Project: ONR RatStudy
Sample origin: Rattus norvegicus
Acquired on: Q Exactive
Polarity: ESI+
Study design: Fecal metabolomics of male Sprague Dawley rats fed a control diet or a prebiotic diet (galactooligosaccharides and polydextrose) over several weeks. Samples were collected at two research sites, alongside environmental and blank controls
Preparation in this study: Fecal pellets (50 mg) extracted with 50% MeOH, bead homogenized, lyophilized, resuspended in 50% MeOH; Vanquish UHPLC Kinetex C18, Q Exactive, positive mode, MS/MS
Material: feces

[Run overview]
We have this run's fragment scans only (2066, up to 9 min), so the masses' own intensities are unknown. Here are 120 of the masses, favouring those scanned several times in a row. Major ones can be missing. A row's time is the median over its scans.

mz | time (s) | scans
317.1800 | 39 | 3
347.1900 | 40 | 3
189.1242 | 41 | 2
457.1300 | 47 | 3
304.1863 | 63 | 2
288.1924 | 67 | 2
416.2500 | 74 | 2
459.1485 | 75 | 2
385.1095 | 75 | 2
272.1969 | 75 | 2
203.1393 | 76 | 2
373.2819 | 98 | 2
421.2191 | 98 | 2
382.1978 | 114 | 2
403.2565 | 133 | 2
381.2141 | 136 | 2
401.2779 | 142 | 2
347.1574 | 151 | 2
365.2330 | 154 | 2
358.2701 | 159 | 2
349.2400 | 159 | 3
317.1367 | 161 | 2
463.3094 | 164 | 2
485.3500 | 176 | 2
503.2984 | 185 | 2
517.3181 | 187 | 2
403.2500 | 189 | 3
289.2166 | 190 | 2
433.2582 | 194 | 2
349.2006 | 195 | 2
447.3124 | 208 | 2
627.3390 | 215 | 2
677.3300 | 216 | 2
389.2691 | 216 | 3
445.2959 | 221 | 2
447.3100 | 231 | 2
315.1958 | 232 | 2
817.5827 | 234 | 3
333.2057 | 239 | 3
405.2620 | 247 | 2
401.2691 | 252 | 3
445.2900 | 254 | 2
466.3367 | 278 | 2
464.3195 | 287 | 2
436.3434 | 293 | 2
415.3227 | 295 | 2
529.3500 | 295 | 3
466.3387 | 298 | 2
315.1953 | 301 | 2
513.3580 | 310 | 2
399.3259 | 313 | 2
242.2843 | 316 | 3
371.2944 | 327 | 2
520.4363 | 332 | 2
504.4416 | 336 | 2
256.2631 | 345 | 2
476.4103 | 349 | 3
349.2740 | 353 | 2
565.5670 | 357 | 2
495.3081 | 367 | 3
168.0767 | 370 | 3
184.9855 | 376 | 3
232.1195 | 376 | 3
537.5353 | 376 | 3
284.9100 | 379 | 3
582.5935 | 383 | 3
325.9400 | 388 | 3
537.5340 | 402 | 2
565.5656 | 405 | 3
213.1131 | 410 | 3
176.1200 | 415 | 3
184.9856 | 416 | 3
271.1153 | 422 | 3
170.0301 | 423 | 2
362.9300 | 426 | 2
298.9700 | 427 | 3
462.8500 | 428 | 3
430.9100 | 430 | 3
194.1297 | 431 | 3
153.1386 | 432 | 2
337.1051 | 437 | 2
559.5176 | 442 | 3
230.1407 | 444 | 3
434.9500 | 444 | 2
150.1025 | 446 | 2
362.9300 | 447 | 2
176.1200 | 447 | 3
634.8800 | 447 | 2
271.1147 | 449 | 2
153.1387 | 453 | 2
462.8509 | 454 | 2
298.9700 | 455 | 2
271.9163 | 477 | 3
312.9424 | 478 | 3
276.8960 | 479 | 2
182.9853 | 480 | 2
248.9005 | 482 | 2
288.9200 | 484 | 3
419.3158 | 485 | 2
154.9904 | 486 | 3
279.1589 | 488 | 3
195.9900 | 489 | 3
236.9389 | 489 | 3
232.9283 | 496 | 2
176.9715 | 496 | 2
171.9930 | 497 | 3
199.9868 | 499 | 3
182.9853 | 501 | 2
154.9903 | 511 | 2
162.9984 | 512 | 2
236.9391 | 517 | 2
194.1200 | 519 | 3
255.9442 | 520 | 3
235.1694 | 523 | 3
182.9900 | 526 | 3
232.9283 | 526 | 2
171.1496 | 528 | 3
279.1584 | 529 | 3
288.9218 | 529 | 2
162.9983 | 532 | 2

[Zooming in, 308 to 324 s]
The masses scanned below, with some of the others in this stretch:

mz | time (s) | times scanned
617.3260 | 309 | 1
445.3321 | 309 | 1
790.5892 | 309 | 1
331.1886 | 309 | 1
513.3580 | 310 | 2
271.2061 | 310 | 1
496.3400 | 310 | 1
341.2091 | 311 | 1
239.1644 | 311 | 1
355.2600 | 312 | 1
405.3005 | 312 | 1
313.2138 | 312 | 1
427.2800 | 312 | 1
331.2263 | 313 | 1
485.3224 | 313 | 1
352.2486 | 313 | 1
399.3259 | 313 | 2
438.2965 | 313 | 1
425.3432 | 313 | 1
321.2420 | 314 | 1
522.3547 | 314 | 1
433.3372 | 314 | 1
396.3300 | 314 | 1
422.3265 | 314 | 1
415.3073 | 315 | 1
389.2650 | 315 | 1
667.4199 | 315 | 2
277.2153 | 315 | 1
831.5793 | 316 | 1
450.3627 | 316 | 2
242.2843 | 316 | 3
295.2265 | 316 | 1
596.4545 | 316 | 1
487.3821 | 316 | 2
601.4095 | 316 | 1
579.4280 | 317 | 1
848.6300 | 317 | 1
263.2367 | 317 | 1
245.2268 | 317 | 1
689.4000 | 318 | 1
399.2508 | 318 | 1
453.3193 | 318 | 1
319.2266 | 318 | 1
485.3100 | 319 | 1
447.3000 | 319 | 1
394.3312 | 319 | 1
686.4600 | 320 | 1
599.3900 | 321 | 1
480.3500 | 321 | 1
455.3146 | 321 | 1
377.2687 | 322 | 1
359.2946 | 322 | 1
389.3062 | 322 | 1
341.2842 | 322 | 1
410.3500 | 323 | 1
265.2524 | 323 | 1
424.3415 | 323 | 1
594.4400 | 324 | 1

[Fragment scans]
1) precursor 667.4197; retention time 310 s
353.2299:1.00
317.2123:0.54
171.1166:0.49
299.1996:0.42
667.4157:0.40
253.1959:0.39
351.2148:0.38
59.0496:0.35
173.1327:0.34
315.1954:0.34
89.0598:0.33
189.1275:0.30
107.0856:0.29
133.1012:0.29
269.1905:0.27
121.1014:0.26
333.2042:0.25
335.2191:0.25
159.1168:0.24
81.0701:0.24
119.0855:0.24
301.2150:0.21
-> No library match. Formula candidates: C38H60NaO8+ 0.10. Fragments with one fitting formula: 173.1327 C13H17+, 171.1166 C13H15+, 159.1168 C12H15+, 133.1012 C10H13+, 121.1014 C9H13+, 119.0855 C9H11+, 107.0856 C8H11+, 89.0598 C4H9O2+, 81.0701 C6H9+, 59.0496 C3H7O+. Commonly read as 89.0598 (polyethylene glycol unit), though other structures fit.

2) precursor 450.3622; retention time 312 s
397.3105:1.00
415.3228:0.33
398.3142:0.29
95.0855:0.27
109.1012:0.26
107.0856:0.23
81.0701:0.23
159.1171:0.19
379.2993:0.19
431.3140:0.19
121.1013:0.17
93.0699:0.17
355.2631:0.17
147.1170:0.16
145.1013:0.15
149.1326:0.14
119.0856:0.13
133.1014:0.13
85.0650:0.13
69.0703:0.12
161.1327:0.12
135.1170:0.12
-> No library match. Formula: undetermined. Fragments with one fitting formula: 161.1327 C12H17+, 159.1171 C12H15+, 149.1326 C11H17+, 147.1170 C11H15+, 145.1013 C11H13+, 135.1170 C10H15+, 133.1014 C10H13+, 121.1013 C9H13+, 119.0856 C9H11+, 109.1012 C8H13+, 107.0856 C8H11+, 95.0855 C7H11+, 93.0699 C7H9+, 81.0701 C6H9+, 69.0703 C5H9+.

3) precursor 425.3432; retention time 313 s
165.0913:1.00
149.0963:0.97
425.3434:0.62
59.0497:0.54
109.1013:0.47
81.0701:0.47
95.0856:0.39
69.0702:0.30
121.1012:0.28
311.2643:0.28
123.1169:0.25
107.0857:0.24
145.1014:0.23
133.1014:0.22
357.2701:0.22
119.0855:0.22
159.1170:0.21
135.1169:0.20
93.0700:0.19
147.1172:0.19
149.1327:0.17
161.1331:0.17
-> Likely formula C29H44O2 ([M+H]+, ion C29H45O2+). Class: Prenol lipids.
Annotated peaks: 425.3434 = C29H45O2+ precursor; 165.0913 = C10H13O2+; 161.1331 = C12H17+; 159.1170 = C12H15+; 149.1327 = C11H17+; 149.0963 = C10H13O+; 147.1172 = C11H15+; 145.1014 = C11H13+; 135.1169 = C10H15+; 133.1014 = C10H13+; 123.1169 = C9H15+; 121.1012 = C9H13+; 119.0855 = C9H11+; 109.1013 = C8H13+; 107.0857 = C8H11+; 95.0856 = C7H11+; 93.0700 = C7H9+; 81.0701 = C6H9+; 69.0702 = C5H9+; 59.0497 = C3H7O+
Chance of each structure: alpha-Tocotrienol, CC(C)=CCCC(C)=CCCC(C)=CCCC1(C)CCc2c(C)c(O)c(C)c(C)c2O1 as [M+H]+, p=0.50; C=C(CCC=C(C)CCC=C(C)CCC=C(C)C)CCc1c(C)c(O)c(C)c(C)c1O as [M+H]+, p=0.07; CC(C)=CCCC(C)=CCCC(C)=CCCC(C)(O)CCc1c(C)c(O)c(C)c(C)c1O as [M+H-H2O]+, p=0.05; C=CC(=C(C)CCC=C(C)CCCC(C)C)C1(C)CCc2c(C)c(O)c(C)c(C)c2O1 as [M+H]+, p=0.04; CC(C)=CCCC(C)=CCCC(C)=CCCC(C)(O)CCc1c(C)c(C)c(O)c(O)c1C as [M+H-H2O]+, p=0.04; other, p=0.30

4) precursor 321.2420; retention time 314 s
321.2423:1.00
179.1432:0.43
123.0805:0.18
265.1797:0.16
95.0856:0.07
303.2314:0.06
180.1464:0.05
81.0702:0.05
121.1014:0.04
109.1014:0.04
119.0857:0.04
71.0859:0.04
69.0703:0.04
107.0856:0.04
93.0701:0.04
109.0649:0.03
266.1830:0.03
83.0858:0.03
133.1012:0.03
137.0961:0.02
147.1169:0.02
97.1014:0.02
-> A weak lead: FA 20:4;O, C20H32O3, [M+H]+.
Annotated peaks: 321.2423 = C20H33O3+ precursor; 303.2314 = C20H31O2+ (H2O lost); 265.1797 = C16H25O3+ (C4H8 lost); 179.1432 = C12H19O+; 147.1169 = C11H15+; 137.0961 = C9H13O+; 133.1012 = C10H13+; 123.0805 = C8H11O+; 121.1014 = C9H13+; 119.0857 = C9H11+; 109.1014 = C8H13+; 109.0649 = C7H9O+; 107.0856 = C8H11+; 97.1014 = C7H13+; 95.0856 = C7H11+; 93.0701 = C7H9+; 83.0858 = C6H11+; 81.0702 = C6H9+; 71.0859 = C5H11+; 69.0703 = C5H9+

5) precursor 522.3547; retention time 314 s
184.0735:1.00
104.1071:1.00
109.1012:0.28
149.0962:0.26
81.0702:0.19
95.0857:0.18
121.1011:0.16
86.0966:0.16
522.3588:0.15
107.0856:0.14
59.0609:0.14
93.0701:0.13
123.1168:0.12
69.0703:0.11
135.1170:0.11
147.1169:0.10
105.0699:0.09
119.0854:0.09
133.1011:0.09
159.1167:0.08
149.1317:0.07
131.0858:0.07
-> Lipid: LPC 18:1 (C26H52NO7P, [M+H]+). Double-bond position and branching are not determined.
Annotated peaks: 522.3588 = C26H53NO7P+ precursor; 184.0735 = C5H15NO4P+; 159.1167 = C12H15+; 149.1317 = C11H17+; 149.0962 = C10H13O+; 147.1169 = C11H15+; 135.1170 = C10H15+; 133.1011 = C10H13+; 131.0858 = C10H11+; 123.1168 = C9H15+; 121.1011 = C9H13+; 119.0854 = C9H11+; 109.1012 = C8H13+; 107.0856 = C8H11+; 105.0699 = C8H9+; 104.1071 = C5H14NO+; 95.0857 = C7H11+; 93.0701 = C7H9+; 86.0966 = C5H12N+; 81.0702 = C6H9+; 69.0703 = C5H9+

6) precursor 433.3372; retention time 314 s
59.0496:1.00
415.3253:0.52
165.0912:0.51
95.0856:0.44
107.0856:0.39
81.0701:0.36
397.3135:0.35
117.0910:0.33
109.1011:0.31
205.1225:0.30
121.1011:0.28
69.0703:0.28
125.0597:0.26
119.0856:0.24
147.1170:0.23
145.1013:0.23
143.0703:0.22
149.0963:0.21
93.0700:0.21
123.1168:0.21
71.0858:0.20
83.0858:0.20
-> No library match. Formula candidates: C24H49O4S+ 0.20. Neutral losses: H2O to 415.3253. Fragments with one fitting formula: 147.1170 C11H15+, 145.1013 C11H13+, 123.1168 C9H15+, 121.1011 C9H13+, 119.0856 C9H11+, 109.1011 C8H13+, 107.0856 C8H11+, 95.0856 C7H11+, 93.0700 C7H9+, 83.0858 C6H11+, 81.0701 C6H9+, 71.0858 C5H11+, 69.0703 C5H9+, 59.0496 C3H7O+.

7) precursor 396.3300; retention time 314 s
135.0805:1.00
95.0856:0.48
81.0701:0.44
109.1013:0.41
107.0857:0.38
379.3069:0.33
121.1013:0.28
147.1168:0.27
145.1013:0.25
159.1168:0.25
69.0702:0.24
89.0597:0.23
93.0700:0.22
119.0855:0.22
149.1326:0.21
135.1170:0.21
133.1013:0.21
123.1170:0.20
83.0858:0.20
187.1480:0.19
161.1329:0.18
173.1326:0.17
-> Likely formula C20H42O6 ([M+NH4]+, ion C20H46NO6+). This scan alone may not settle the call.
Annotated peaks: 379.3069 = C20H43O6+ (NH3 lost); 187.1480 = C14H19+; 173.1326 = C13H17+; 161.1329 = C12H17+; 159.1168 = C12H15+; 149.1326 = C11H17+; 147.1168 = C11H15+; 145.1013 = C11H13+; 135.1170 = C10H15+; 135.0805 = C9H11O+; 133.1013 = C10H13+; 123.1170 = C9H15+; 121.1013 = C9H13+; 119.0855 = C9H11+; 109.1013 = C8H13+; 107.0857 = C8H11+; 95.0856 = C7H11+; 93.0700 = C7H9+; 89.0597 = C4H9O2+; 83.0858 = C6H11+; 81.0701 = C6H9+; 69.0702 = C5H9+
Chance of each structure for C20H42O6 [M+NH4]+: 2-[2-[2-[2-(2-decoxyethoxy)ethoxy]ethoxy]ethoxy]ethanol, CCCCCCCCCCOCCOCCOCCOCCOCCO, p=0.11; CCCCCCC(C)CCOCCOCCOCCOCCOCCO, p=0.03; other, p=0.86

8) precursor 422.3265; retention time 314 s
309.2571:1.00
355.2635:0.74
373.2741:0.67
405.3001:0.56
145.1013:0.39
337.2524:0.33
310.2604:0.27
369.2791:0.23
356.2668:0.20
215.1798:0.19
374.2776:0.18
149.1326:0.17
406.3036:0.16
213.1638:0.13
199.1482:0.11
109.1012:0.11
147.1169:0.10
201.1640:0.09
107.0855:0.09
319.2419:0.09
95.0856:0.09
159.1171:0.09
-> [M+NH4]+ of C25H40O4: methyl (3alpha)-3-hydroxy-12-oxocholan-24-oate, COC(=O)CCC(C)C1CCC2C3CCC4CC(O)CCC4(C)C3CC(=O)C12C, or an isomer much like it. Class: Steroids and steroid derivatives.
Annotated peaks: 405.3001 = C25H41O4+ (NH3 lost); 373.2741 = C24H37O3+; 369.2791 = C25H37O2+ (2 H2O + NH3 lost); 355.2635 = C24H35O2+; 337.2524 = C24H33O+; 319.2419 = C24H31+; 309.2571 = C23H33+; 215.1798 = C16H23+; 213.1638 = C16H21+; 201.1640 = C15H21+; 199.1482 = C15H19+; 159.1171 = C12H15+; 149.1326 = C11H17+; 147.1169 = C11H15+; 145.1013 = C11H13+; 109.1012 = C8H13+; 107.0855 = C8H11+; 95.0856 = C7H11+
Chance of each structure for C25H40O4 [M+NH4]+: methyl (3alpha)-3-hydroxy-12-oxocholan-24-oate, COC(=O)CCC(C)C1CCC2C3CCC4CC(O)CCC4(C)C3CC(=O)C12C, p=0.36; COC1CCC2(C)C(CCC3C2CC(=O)C2(C)C(C(C)CCC(=O)O)CCC32)C1, p=0.09; COC(=O)CCC(C)C1CCC2C3CCC4CCCCC4(C)C3C(O)C(=O)C12C, p=0.03; other, p=0.52

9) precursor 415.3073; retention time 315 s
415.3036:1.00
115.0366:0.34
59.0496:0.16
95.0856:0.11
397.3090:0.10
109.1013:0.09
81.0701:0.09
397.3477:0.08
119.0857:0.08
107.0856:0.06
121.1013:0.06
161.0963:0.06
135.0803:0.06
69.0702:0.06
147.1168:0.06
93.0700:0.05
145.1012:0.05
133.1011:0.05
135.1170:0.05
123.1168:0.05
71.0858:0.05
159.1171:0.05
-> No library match. Formula: undetermined. Fragments with one fitting formula: 159.1171 C12H15+, 147.1168 C11H15+, 145.1012 C11H13+, 135.1170 C10H15+, 133.1011 C10H13+, 123.1168 C9H15+, 121.1013 C9H13+, 119.0857 C9H11+, 109.1013 C8H13+, 107.0856 C8H11+, 95.0856 C7H11+, 93.0700 C7H9+, 81.0701 C6H9+, 71.0858 C5H11+, 69.0702 C5H9+, 59.0496 C3H7O+.

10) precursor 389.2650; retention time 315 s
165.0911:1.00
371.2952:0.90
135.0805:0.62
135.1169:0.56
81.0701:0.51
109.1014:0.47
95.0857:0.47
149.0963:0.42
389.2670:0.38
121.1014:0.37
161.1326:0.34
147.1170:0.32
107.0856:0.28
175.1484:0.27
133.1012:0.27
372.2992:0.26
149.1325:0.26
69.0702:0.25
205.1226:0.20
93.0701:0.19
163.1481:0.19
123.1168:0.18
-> Best ion formula, uncertain: C22H38NaO4+. This ion alone may not settle the call.
Annotated peaks: 389.2670 = C22H38NaO4+ precursor; 205.1226 = C13H17O2+; 175.1484 = C13H19+; 165.0911 = C10H13O2+; 163.1481 = C12H19+; 161.1326 = C12H17+; 149.1325 = C11H17+; 149.0963 = C10H13O+; 147.1170 = C11H15+; 135.1169 = C10H15+; 135.0805 = C9H11O+; 133.1012 = C10H13+; 123.1168 = C9H15+; 121.1014 = C9H13+; 109.1014 = C8H13+; 107.0856 = C8H11+; 95.0857 = C7H11+; 93.0701 = C7H9+; 81.0701 = C6H9+; 69.0702 = C5H9+

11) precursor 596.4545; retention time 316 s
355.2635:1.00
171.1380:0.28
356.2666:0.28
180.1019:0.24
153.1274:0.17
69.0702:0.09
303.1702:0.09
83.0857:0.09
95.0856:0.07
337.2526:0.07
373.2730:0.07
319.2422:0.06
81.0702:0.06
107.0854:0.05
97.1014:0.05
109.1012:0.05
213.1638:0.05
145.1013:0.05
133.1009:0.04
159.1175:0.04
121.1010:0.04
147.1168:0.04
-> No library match. Formula: undetermined. Fragments with one fitting formula: 107.0854 C8H11+, 95.0856 C7H11+, 83.0857 C6H11+, 81.0702 C6H9+, 69.0702 C5H9+.

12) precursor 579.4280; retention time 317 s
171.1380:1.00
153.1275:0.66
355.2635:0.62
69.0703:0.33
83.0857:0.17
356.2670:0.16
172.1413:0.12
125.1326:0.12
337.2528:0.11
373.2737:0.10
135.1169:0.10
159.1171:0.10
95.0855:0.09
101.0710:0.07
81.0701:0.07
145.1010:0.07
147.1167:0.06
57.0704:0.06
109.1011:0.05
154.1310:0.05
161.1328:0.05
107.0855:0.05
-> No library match. Formula: undetermined. Fragments with one fitting formula: 161.1328 C12H17+, 159.1171 C12H15+, 147.1167 C11H15+, 145.1010 C11H13+, 135.1169 C10H15+, 125.1326 C9H17+, 109.1011 C8H13+, 107.0855 C8H11+, 101.0710 C4H9N2O+, 95.0855 C7H11+, 83.0857 C6H11+, 81.0701 C6H9+, 69.0703 C5H9+, 57.0704 C4H9+.

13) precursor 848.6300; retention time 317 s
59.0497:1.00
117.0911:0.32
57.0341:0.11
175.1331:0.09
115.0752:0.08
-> [M+NH4]+ of C42H86O15, probably CC(O)COC(C)COC(C)COC(C)COC(C)COC(C)COC(C)COC(C)COC(C)COC(C)COC(C)COC(C)COC(C)COC(C)CO. Class: Organooxygen compounds.
Annotated peaks: 175.1331 = C9H19O3+; 117.0911 = C6H13O2+; 115.0752 = C6H11O2+; 59.0497 = C3H7O+; 57.0341 = C3H5O+
Chance of each structure for C42H86O15 [M+NH4]+: CC(O)COC(C)COC(C)COC(C)COC(C)COC(C)COC(C)COC(C)COC(C)COC(C)COC(C)COC(C)COC(C)COC(C)CO, p=0.77; other, p=0.23

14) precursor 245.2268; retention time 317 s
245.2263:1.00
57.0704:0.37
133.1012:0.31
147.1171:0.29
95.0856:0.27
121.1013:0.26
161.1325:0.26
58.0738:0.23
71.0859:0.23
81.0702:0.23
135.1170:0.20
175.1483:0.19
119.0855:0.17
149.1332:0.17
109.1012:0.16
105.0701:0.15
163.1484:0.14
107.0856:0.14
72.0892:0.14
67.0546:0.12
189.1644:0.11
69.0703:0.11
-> The ion is C18H29+.
Annotated peaks: 245.2263 = C18H29+ precursor; 189.1644 = C14H21+ (C4H8 lost); 175.1483 = C13H19+ (C5H10 lost); 163.1484 = C12H19+ (C6H10 lost); 161.1325 = C12H17+ (C6H12 lost); 149.1332 = C11H17+ (C7H12 lost); 147.1171 = C11H15+ (C7H14 lost); 135.1170 = C10H15+; 133.1012 = C10H13+; 121.1013 = C9H13+; 119.0855 = C9H11+; 109.1012 = C8H13+; 107.0856 = C8H11+; 105.0701 = C8H9+; 95.0856 = C7H11+; 81.0702 = C6H9+; 71.0859 = C5H11+; 69.0703 = C5H9+; 67.0546 = C5H7+; 57.0704 = C4H9+

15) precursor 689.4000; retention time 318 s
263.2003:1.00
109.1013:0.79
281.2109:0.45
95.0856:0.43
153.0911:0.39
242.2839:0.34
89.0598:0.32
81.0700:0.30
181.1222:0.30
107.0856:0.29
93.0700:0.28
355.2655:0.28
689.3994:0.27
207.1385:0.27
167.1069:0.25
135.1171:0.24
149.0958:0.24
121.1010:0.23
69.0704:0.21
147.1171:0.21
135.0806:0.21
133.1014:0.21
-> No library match. Formula: undetermined. Fragments with one fitting formula: 147.1171 C11H15+, 135.1171 C10H15+, 133.1014 C10H13+, 121.1010 C9H13+, 109.1013 C8H13+, 107.0856 C8H11+, 95.0856 C7H11+, 93.0700 C7H9+, 89.0598 C4H9O2+, 81.0700 C6H9+, 69.0704 C5H9+. Commonly read as 89.0598 (polyethylene glycol unit), though other structures fit.

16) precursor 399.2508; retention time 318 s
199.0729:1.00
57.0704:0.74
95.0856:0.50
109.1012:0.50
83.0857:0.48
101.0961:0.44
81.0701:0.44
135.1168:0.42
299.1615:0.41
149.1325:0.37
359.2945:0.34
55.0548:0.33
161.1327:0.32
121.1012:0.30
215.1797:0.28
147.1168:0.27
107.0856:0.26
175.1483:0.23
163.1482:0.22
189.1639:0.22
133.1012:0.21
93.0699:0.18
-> Best ion formula, uncertain: C23H36NaO4+.
Annotated peaks: 299.1615 = C17H24NaO3+; 215.1797 = C16H23+; 199.0729 = C11H12NaO2+; 189.1639 = C14H21+; 175.1483 = C13H19+; 163.1482 = C12H19+; 161.1327 = C12H17+; 149.1325 = C11H17+; 147.1168 = C11H15+; 135.1168 = C10H15+; 133.1012 = C10H13+; 121.1012 = C9H13+; 109.1012 = C8H13+; 107.0856 = C8H11+; 101.0961 = C6H13O+; 95.0856 = C7H11+; 93.0699 = C7H9+; 83.0857 = C6H11+; 81.0701 = C6H9+; 57.0704 = C4H9+; 55.0548 = C4H7+

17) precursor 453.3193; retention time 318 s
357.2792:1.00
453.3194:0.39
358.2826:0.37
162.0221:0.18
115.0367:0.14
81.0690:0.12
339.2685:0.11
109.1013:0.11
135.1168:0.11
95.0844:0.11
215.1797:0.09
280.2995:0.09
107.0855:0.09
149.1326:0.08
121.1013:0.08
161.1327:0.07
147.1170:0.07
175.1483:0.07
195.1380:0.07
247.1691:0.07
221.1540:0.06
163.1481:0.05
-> Best ion formula, uncertain: C24H46NaO6+. This scan alone may not settle the call.
Annotated peaks: 453.3194 = C24H46NaO6+ precursor; 357.2792 = C24H37O2+; 247.1691 = C16H23O2+; 221.1540 = C14H21O2+; 215.1797 = C16H23+; 195.1380 = C12H19O2+; 175.1483 = C13H19+; 163.1481 = C12H19+; 161.1327 = C12H17+; 149.1326 = C11H17+; 147.1170 = C11H15+; 135.1168 = C10H15+; 121.1013 = C9H13+; 115.0367 = C3H8NaO3+; 109.1013 = C8H13+; 107.0855 = C8H11+; 81.0690 = C6H9+

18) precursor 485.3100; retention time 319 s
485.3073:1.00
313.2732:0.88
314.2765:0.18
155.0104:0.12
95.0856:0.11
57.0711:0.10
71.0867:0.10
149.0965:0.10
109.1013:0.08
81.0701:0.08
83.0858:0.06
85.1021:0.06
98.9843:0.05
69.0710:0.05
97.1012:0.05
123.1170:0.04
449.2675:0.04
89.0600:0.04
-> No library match. Formula: undetermined. Fragments with one fitting formula: 149.0965 C10H13O+, 123.1170 C9H15+, 109.1013 C8H13+, 97.1012 C7H13+, 95.0856 C7H11+, 85.1021 C6H13+, 83.0858 C6H11+, 81.0701 C6H9+.

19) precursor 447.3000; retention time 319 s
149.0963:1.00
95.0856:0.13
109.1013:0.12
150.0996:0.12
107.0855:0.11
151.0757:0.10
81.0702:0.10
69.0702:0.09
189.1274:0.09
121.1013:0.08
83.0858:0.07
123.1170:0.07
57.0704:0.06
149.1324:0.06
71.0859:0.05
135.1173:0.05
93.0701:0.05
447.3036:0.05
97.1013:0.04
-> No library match. Formula candidates: C29H39N2O2+ 0.30. Fragments with one fitting formula: 149.1324 C11H17+, 123.1170 C9H15+, 121.1013 C9H13+, 109.1013 C8H13+, 107.0855 C8H11+, 95.0856 C7H11+, 83.0858 C6H11+, 81.0702 C6H9+, 71.0859 C5H11+, 69.0702 C5H9+, 57.0704 C4H9+.

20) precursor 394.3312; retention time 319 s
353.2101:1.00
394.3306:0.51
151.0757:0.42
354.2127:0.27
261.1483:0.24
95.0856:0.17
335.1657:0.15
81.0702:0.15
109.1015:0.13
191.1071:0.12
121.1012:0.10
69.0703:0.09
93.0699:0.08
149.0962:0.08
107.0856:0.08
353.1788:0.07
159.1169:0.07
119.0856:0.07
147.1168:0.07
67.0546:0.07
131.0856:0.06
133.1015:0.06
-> Best ion formula, uncertain: C22H45NNaO3+. This ion alone may not settle the call.

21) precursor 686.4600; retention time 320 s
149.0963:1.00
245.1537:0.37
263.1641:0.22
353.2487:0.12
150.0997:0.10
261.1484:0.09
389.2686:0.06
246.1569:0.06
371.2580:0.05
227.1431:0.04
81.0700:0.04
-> Best ion formula, uncertain: C40H64NO8+.
Annotated peaks: 389.2686 = C24H37O4+; 371.2580 = C24H35O3+; 353.2487 = C24H33O2+; 263.1641 = C16H23O3+; 261.1484 = C16H21O3+; 245.1537 = C16H21O2+; 227.1431 = C16H19O+; 149.0963 = C10H13O+; 81.0700 = C6H9+

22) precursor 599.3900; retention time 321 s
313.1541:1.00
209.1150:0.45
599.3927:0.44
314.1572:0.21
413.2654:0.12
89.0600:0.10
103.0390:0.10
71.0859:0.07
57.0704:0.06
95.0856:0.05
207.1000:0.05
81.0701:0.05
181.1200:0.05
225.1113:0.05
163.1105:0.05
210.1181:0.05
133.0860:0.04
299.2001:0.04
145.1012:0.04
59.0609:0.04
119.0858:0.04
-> Best ion formula, uncertain: C34H56NaO7+. This scan alone may not settle the call.

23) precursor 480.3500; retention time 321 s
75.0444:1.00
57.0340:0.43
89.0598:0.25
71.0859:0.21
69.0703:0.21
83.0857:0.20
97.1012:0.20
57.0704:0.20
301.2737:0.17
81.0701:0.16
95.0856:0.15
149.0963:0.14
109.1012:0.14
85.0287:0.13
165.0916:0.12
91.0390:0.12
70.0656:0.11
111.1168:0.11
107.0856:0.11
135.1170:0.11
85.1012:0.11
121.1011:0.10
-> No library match. Formula candidates: C28H50NO3S+ 0.47; C31H46NO3+ 0.15. Fragments with one fitting formula: 135.1170 C10H15+, 121.1011 C9H13+, 111.1168 C8H15+, 109.1012 C8H13+, 107.0856 C8H11+, 97.1012 C7H13+, 95.0856 C7H11+, 91.0390 C3H7O3+, 89.0598 C4H9O2+, 85.1012 C6H13+, 85.0287 C4H5O2+, 83.0857 C6H11+, 81.0701 C6H9+, 75.0444 C3H7O2+, 71.0859 C5H11+, 70.0656 C4H8N+, 69.0703 C5H9+, 57.0704 C4H9+, 57.0340 C3H5O+. Commonly read as 89.0598 (polyethylene glycol unit), though other structures fit.

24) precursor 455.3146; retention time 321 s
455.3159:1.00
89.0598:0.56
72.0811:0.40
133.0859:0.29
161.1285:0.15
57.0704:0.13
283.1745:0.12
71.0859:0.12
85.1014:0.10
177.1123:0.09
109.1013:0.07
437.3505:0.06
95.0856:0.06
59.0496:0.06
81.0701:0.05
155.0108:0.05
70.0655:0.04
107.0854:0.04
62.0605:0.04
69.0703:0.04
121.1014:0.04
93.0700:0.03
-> Best ion formula, uncertain: C27H44NaO4+. This ion alone may not settle the call.
Annotated peaks: 455.3159 = C27H44NaO4+ precursor; 121.1014 = C9H13+; 109.1013 = C8H13+; 107.0854 = C8H11+; 95.0856 = C7H11+; 93.0700 = C7H9+; 85.1014 = C6H13+; 81.0701 = C6H9+; 71.0859 = C5H11+; 69.0703 = C5H9+; 59.0496 = C3H7O+; 57.0704 = C4H9+

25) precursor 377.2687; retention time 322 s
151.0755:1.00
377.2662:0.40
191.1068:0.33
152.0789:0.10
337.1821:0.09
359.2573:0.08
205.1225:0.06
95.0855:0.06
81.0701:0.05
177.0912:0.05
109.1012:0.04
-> Tentatively 9'-Carboxy-gamma-chromanol, Cc1c(O)cc2c(c1C)OC(C)(CCCC(C)CCCC(C)C(=O)O)CC2 (C23H36O4, [M+H]+). Class: Benzopyrans.
Annotated peaks: 377.2662 = C23H37O4+ precursor; 359.2573 = C23H35O3+ (H2O lost); 205.1225 = C13H17O2+; 191.1068 = C12H15O2+; 177.0912 = C11H13O2+; 151.0755 = C9H11O2+; 109.1012 = C8H13+; 95.0855 = C7H11+; 81.0701 = C6H9+
Chance of each structure for C23H36O4 [M+H]+: 9'-Carboxy-gamma-chromanol, Cc1c(O)cc2c(c1C)OC(C)(CCCC(C)CCCC(C)C(=O)O)CC2, p=0.67; other, p=0.33

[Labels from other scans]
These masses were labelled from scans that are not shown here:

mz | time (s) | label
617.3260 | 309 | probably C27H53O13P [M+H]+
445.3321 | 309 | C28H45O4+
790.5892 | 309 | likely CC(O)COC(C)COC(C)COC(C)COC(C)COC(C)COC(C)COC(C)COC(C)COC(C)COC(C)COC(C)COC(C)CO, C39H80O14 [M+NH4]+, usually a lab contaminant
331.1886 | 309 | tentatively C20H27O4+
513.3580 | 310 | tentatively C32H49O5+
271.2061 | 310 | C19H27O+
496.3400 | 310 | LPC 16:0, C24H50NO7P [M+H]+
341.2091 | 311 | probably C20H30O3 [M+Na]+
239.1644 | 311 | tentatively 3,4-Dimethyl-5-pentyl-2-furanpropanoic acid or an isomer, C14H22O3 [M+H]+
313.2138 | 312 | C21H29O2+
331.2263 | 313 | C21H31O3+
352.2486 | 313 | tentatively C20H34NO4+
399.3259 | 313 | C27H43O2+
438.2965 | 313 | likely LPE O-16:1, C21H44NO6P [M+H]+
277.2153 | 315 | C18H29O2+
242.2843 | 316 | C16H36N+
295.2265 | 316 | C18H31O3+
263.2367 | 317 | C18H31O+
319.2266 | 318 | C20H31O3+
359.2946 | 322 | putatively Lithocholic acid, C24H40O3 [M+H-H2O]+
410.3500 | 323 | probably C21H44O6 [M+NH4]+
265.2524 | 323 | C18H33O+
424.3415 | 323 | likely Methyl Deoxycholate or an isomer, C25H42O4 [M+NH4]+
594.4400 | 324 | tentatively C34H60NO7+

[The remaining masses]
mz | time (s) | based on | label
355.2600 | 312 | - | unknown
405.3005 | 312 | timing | probably [M+H]+ of the molecule that gives 422.3265 (C25H40O4)
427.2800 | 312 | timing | probably [M+Na]+ of the molecule that gives 422.3265 (C25H40O4)
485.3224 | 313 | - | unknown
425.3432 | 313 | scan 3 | probably C29H44O2 [M+H]+
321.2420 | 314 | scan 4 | tentatively FA 20:4;O, C20H32O3 [M+H]+
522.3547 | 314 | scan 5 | LPC 18:1, C26H52NO7P [M+H]+
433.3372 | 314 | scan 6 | unknown
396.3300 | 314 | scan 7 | probably C20H42O6 [M+NH4]+
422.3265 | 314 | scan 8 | methyl (3alpha)-3-hydroxy-12-oxocholan-24-oate or an isomer, C25H40O4 [M+NH4]+
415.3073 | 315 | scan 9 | unknown
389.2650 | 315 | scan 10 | tentatively C22H38NaO4+
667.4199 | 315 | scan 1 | unknown
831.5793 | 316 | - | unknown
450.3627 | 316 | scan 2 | unknown
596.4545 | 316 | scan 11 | unknown
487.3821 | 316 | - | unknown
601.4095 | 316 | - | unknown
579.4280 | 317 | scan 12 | unknown
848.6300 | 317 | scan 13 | likely CC(O)COC(C)COC(C)COC(C)COC(C)COC(C)COC(C)COC(C)COC(C)COC(C)COC(C)COC(C)COC(C)COC(C)CO, C42H86O15 [M+NH4]+, usually a lab contaminant
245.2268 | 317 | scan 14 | C18H29+
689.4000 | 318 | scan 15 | unknown
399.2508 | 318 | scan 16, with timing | probably [M+Na]+ of the molecule that gives 377.2687 (tentatively 9'-Carboxy-gamma-chromanol)
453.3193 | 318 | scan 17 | tentatively C24H46NaO6+
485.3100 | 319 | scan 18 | unknown
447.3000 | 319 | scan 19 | unknown
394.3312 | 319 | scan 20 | tentatively C22H45NNaO3+
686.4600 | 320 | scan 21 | tentatively C40H64NO8+
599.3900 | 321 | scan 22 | tentatively C34H56NaO7+
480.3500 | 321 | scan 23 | unknown
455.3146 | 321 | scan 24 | tentatively C27H44NaO4+
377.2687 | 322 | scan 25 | tentatively 9'-Carboxy-gamma-chromanol, C23H36O4 [M+H]+
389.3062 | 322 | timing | probably [M+H-H2O]+ of the molecule that gives 424.3415 (likely Methyl Deoxycholate or an isomer)
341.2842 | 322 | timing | probably [M+H-2H2O]+ of the molecule that gives 359.2946 (putatively Lithocholic acid)

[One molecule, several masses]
- At 314 s, 3 masses probably come from one molecule, methyl (3alpha)-3-hydroxy-12-oxocholan-24-oate or an isomer (C25H40O4): 422.3265 [M+NH4]+, 405.3005 [M+H]+ and 427.2800 [M+Na]+.
- At 322 s, 2 masses probably come from one molecule, tentatively 9'-Carboxy-gamma-chromanol (C23H36O4): 377.2687 [M+H]+ and 399.2508 [M+Na]+.
- At 322 s, 2 masses probably come from one molecule, putatively Lithocholic acid (C24H40O3): 359.2946 [M+H-H2O]+ and 341.2842 [M+H-2H2O]+.
- At 323 s, 2 masses probably come from one molecule, likely Methyl Deoxycholate or an isomer (C25H42O4): 424.3415 [M+NH4]+ and 389.3062 [M+H-H2O]+.